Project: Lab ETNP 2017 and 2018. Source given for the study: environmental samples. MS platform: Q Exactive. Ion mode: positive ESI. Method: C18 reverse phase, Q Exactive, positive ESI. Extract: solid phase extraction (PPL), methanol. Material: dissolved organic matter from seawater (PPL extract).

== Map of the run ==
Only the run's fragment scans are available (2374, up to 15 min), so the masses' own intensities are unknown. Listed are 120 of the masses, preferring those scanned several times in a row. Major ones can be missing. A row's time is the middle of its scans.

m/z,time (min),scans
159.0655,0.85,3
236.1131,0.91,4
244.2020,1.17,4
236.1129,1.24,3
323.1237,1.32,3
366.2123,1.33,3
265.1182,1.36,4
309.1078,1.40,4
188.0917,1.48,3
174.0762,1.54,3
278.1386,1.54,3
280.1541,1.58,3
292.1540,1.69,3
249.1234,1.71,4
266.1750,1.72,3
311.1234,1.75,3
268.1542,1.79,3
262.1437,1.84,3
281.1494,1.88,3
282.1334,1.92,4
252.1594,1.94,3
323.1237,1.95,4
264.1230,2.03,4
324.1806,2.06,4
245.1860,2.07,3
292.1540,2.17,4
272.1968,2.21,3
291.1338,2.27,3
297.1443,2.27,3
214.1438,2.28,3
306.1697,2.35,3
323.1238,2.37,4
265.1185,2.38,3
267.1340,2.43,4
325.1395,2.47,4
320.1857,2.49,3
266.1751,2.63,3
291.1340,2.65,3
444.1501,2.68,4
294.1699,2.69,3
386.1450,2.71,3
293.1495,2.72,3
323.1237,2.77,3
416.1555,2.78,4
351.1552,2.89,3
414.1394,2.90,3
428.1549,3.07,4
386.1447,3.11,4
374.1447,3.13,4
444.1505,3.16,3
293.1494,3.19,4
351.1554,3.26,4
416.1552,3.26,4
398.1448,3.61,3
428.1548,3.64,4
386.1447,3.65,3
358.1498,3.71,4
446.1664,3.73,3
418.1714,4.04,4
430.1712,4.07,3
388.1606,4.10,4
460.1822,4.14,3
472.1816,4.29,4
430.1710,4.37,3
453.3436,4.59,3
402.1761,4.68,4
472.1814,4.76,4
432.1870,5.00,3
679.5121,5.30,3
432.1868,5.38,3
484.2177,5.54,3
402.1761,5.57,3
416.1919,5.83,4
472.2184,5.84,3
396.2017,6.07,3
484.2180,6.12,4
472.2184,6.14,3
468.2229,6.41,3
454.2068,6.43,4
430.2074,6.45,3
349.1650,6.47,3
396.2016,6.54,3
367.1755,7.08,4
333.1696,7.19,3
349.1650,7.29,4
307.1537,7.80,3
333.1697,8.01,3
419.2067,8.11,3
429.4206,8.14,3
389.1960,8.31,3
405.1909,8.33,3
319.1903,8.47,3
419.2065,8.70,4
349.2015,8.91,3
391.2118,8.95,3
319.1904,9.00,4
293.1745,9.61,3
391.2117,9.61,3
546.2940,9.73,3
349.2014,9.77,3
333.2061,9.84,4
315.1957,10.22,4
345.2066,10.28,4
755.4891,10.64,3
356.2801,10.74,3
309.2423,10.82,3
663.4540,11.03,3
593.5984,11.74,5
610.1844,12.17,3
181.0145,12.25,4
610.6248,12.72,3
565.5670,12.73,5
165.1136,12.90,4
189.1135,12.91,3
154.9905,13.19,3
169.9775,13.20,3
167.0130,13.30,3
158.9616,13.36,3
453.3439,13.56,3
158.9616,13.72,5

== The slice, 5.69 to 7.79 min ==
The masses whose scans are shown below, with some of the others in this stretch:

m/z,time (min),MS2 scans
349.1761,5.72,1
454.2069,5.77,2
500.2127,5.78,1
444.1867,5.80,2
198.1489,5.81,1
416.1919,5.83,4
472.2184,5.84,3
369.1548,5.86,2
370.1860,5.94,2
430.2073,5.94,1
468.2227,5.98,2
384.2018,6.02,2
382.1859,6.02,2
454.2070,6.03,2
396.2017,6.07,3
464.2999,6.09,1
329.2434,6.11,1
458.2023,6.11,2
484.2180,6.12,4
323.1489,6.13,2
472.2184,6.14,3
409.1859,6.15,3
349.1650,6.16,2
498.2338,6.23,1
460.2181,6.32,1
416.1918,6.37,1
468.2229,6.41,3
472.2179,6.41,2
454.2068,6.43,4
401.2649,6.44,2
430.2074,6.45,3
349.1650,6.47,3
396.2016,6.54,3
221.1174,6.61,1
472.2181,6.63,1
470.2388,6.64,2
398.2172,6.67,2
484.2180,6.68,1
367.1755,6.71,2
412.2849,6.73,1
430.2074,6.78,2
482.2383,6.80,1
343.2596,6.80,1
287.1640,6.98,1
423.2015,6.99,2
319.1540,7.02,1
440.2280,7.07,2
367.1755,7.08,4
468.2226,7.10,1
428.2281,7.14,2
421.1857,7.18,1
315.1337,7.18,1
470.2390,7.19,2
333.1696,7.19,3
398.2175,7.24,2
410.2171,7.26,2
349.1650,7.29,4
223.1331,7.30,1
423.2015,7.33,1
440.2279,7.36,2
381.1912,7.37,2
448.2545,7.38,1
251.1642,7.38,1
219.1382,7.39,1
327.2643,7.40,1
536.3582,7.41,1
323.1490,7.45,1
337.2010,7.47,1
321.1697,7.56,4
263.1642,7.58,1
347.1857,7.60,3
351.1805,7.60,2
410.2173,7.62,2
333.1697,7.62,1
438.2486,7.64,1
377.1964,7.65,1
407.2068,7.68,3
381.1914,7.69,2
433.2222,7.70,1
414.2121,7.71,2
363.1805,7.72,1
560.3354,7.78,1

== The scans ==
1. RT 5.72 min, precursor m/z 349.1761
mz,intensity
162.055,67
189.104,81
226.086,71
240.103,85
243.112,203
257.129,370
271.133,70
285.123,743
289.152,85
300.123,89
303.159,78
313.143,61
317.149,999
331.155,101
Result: Assigned ions: 317.149 C17H21N2O4+, 300.123 C17H18NO4+, 285.123 C16H17N2O3+, 257.129 C15H17N2O2+, 243.112 C14H15N2O2+, 240.103 C15H14NO2+. Ion C18H25N2O5+, likely [M+H]+ of C18H24N2O5; structure open.

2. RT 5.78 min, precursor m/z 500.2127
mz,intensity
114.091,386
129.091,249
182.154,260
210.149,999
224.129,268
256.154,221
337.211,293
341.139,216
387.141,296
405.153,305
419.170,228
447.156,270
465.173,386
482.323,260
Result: The ion is C23H34NO11+.

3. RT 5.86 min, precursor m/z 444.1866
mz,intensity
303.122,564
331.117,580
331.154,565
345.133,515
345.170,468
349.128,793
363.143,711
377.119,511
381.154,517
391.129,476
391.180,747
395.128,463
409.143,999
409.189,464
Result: Ion C20H30NO10+, likely [M+NH4]+ of C20H26O10; structure open.

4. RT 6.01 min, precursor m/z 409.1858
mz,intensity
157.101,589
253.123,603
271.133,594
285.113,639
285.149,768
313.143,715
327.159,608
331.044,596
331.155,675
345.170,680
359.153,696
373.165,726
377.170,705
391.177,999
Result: Assigned ions: 373.165 C21H25O6+, 345.170 C20H25O5+, 331.155 C19H23O5+, 327.159 C20H23O4+, 313.143 C19H21O4+, 285.149 C18H21O3+. Ion C21H29O8+, likely [M+H]+ of C21H28O8; structure open.

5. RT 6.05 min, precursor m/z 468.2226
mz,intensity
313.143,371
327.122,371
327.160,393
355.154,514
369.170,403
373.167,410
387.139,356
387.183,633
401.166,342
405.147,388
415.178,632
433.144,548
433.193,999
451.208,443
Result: Ion C23H34NO9+, likely [M+NH4]+ of C23H30O9; structure open.

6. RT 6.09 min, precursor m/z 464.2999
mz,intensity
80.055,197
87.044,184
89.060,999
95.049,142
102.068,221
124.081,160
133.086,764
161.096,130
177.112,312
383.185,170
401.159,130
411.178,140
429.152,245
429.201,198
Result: Formula candidates: C26H42NO6+, score 0.09. By mass alone: 133.086 C6H13O3+, 95.049 C6H7O+, 89.060 C4H9O2+, 87.044 C4H7O2+.

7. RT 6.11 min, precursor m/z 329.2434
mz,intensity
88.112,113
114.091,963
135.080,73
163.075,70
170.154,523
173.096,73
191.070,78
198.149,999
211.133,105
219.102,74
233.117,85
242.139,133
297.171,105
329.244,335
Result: Fragment formulas: 198.149 C11H20NO2+, 114.091 C6H12NO+. Tentative composition C17H33N2O4+.

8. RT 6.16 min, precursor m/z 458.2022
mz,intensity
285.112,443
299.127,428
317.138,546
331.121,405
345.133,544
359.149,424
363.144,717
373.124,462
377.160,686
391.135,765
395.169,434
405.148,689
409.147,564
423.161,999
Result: Ion C21H32NO10+, likely [M+NH4]+ of C21H28O10; structure open. This scan alone may not settle the call.

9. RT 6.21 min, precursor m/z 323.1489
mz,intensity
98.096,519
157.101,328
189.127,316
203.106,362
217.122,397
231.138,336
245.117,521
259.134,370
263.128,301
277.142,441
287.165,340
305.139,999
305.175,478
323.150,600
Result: Ion C17H23O6+, likely [M+H]+ of C17H22O6; structure open.

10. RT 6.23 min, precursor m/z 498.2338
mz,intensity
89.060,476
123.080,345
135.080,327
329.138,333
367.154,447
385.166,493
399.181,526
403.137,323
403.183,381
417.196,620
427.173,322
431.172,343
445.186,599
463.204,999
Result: Fragments: 445.186 C24H29O8+, 399.181 C23H27O6+. The ion is C24H36NO10+.

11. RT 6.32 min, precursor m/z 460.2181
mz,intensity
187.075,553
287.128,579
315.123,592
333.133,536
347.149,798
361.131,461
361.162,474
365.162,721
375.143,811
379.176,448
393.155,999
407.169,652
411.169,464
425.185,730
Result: Ion C21H34NO10+, likely [M+NH4]+ of C21H30O10; structure open.

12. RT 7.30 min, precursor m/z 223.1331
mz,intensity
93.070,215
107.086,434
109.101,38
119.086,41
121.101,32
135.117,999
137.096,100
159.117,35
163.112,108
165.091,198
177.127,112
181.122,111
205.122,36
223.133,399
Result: Ion C13H19O3+, likely [M+H]+ of C13H18O3; structure open.

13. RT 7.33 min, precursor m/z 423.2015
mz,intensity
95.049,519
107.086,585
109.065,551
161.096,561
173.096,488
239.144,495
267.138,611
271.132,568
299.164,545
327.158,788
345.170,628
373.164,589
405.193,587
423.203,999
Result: Peaks explained: 405.193 C22H29O7+, 373.164 C21H25O6+, 345.170 C20H25O5+, 327.158 C20H23O4+. Ion C22H31O8+, likely [M+H]+ of C22H30O8; structure open. Likely class: Prenol lipids.

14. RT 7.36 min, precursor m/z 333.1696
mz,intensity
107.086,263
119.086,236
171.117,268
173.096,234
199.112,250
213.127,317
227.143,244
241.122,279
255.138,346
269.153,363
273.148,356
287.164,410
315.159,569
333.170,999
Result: The ion is C19H25O5+.

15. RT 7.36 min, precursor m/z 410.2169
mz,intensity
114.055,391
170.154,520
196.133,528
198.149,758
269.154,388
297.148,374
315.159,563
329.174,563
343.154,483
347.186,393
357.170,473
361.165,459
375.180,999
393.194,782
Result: Fragments: 375.180 C21H27O6+, 329.174 C20H25O4+, 315.159 C19H23O4+, 198.149 C11H20NO2+, 196.133 C11H18NO2+, 170.154 C10H20NO+. The ion is C21H32NO7+.

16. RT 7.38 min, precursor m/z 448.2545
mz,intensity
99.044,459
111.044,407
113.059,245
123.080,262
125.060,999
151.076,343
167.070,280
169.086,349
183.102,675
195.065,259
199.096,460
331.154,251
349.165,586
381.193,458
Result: Ion C21H38NO9+, likely [M+NH4]+ of C21H34O9; structure open.

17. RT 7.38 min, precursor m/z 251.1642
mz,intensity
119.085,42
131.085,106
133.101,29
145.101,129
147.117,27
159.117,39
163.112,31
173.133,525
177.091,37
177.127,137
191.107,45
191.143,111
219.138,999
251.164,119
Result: Peaks explained: 219.138 C14H19O2+, 191.143 C13H19O+, 177.127 C12H17O+, 173.133 C13H17+, 145.101 C11H13+, 131.085 C10H11+. The ion is C15H23O3+.

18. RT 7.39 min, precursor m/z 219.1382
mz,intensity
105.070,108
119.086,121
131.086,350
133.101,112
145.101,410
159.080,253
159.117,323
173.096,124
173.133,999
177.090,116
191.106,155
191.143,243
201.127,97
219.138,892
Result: The ion is C14H19O2+.

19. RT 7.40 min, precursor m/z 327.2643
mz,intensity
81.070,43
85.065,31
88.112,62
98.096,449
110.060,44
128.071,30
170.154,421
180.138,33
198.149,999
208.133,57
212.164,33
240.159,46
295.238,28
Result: Fragments: 198.149 C11H20NO2+, 170.154 C10H20NO+, 98.096 C6H12N+, 88.112 C5H14N+. Ion C18H35N2O3+, likely [M+H]+ of C18H34N2O3; structure open.

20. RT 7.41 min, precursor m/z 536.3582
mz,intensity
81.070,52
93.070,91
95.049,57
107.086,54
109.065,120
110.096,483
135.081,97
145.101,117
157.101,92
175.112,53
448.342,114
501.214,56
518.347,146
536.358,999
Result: Fragment formulas: 518.347 C30H48NO6+, 110.096 C7H12N+. Tentative composition C30H50NO7+.

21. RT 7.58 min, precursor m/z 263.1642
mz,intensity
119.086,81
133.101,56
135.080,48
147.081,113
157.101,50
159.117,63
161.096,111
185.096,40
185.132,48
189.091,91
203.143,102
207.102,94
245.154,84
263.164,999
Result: Assigned ions: 207.102 C12H15O3+, 203.143 C14H19O+, 161.096 C11H13O+, 147.081 C10H11O+. Level 3: related to the [M+H]+ ion of Terrecyclic Acid, C=C1C(=O)CC2C3CCC(C(=O)O)C12CC3(C)C, with +CH2 (+14.0157 Da). Ion C16H23O3+, neutral C16H22O3. The scaffold is a hypothesis.

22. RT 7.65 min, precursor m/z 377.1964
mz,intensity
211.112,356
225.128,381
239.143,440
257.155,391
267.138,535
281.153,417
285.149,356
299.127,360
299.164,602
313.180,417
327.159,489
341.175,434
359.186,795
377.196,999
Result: The ion is C21H29O6+. Possibly formed in the source.

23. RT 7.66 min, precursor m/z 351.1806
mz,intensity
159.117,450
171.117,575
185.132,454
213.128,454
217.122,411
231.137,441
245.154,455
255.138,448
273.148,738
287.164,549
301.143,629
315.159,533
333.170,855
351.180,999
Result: Assigned product ions: 333.170 C19H25O5+, 301.143 C18H21O4+, 273.148 C17H21O3+, 171.117 C13H15+. The ion is C19H27O6+.

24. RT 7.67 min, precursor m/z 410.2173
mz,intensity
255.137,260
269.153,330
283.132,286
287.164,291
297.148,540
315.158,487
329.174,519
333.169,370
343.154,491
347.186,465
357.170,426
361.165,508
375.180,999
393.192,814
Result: Ion C21H32NO7+, likely [M+NH4]+ of C21H28O7; structure open.

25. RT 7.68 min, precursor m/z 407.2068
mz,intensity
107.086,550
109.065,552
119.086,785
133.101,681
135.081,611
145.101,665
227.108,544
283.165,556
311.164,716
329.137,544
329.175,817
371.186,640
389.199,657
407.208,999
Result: Peaks explained: 329.175 C20H25O4+, 119.086 C9H11+. Ion C22H31O7+, likely [M+H]+ of C22H30O7; structure open.

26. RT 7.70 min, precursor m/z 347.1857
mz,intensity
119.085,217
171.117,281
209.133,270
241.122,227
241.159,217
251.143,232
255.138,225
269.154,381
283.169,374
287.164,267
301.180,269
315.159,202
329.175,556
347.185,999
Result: Assigned product ions: 329.175 C20H25O4+, 269.154 C18H21O2+. The ion is C20H27O5+.

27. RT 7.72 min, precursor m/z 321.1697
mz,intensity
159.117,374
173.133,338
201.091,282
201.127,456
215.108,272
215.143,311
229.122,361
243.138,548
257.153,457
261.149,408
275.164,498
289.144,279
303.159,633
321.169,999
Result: Fragments: 303.159 C18H23O4+, 243.138 C16H19O2+. The ion is C18H25O5+.

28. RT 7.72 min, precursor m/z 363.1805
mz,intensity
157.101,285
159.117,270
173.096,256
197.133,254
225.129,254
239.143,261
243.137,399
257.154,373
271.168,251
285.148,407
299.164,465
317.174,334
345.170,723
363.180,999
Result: The ion is C20H27O6+.

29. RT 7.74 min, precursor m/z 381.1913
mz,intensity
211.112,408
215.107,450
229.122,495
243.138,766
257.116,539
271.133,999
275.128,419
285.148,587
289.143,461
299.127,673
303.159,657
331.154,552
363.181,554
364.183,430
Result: The ion is C20H29O7+.

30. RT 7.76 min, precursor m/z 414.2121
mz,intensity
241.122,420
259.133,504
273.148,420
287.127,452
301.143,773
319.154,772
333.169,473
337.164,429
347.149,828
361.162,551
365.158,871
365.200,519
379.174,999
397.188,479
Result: Fragments: 379.174 C20H27O7+, 347.149 C19H23O6+. Ion C20H32NO8+, likely [M+NH4]+ of C20H28O8; structure open.

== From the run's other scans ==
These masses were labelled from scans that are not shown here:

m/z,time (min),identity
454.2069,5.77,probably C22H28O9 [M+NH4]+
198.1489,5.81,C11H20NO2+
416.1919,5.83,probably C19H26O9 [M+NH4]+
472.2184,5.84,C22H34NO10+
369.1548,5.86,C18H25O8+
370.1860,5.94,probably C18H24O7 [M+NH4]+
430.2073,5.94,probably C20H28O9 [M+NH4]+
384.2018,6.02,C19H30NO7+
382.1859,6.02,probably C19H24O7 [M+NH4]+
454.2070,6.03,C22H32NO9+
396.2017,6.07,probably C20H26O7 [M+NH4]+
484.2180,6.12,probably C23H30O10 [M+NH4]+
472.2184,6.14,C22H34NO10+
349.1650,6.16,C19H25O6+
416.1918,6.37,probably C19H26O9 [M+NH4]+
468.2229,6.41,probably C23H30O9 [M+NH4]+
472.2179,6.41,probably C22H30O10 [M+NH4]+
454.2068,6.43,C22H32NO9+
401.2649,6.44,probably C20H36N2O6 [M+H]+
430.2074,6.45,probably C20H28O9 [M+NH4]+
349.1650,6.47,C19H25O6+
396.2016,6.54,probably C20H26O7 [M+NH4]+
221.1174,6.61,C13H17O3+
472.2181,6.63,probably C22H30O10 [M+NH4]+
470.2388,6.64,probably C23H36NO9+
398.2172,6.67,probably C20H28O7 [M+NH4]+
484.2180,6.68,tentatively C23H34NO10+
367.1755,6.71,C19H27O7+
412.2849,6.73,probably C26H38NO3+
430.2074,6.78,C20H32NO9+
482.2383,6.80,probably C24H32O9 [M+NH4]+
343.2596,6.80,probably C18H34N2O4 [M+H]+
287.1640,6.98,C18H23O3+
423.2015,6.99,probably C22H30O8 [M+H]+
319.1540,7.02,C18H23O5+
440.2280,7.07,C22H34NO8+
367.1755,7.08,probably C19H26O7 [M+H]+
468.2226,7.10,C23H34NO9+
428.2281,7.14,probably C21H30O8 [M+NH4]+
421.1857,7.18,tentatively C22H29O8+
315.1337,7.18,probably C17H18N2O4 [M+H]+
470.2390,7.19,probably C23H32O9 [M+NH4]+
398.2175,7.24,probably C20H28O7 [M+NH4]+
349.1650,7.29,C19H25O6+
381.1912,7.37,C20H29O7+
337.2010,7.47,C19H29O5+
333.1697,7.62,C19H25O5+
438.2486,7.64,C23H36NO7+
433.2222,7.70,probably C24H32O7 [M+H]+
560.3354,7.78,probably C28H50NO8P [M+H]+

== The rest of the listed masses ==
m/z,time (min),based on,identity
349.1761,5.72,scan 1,probably C18H24N2O5 [M+H]+
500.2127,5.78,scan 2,C23H34NO11+
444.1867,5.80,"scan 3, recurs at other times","probably C20H26O10 [M+NH4]+ (perhaps background, or a peak's tail)"
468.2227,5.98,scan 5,probably C23H30O9 [M+NH4]+
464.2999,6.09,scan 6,unknown
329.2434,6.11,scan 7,tentatively C17H33N2O4+
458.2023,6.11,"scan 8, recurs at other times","probably C21H28O10 [M+NH4]+ (perhaps background, or a peak's tail)"
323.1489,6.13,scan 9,probably C17H22O6 [M+H]+
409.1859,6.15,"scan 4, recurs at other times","probably C21H28O8 [M+H]+ (perhaps background, or a peak's tail)"
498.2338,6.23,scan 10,C24H36NO10+
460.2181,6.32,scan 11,probably C21H30O10 [M+NH4]+
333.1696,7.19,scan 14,C19H25O5+
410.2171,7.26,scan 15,C21H32NO7+
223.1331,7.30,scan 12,probably C13H18O3 [M+H]+
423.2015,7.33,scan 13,probably C22H30O8 [M+H]+
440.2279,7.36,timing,probably [M+NH4]+ of the molecule that gives 423.2015 (C22H30O8)
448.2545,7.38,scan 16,probably C21H34O9 [M+NH4]+
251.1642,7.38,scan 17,C15H23O3+
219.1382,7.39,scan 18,C14H19O2+
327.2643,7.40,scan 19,probably C18H34N2O3 [M+H]+
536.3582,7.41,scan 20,tentatively C30H50NO7+
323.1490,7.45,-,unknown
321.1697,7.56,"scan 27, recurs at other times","C18H25O5+ (perhaps background, or a peak's tail)"
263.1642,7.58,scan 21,probably C16H22O3 [M+H]+
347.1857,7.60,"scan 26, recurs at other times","C20H27O5+ (perhaps background, or a peak's tail)"
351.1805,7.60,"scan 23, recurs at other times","C19H27O6+ (perhaps background, or a peak's tail)"
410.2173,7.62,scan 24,probably C21H28O7 [M+NH4]+
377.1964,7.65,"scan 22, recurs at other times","C21H29O6+ (perhaps background, or a peak's tail)"
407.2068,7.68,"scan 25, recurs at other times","probably C22H30O7 [M+H]+ (perhaps background, or a peak's tail)"
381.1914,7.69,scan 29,C20H29O7+
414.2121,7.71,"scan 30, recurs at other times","probably C20H28O8 [M+NH4]+ (perhaps background, or a peak's tail)"
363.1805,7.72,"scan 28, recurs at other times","C20H27O6+ (perhaps background, or a peak's tail)"

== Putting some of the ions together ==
- At 7.33 min, 2 masses probably come from one molecule, C22H30O8: 423.2015 [M+H]+ and 440.2279 [M+NH4]+.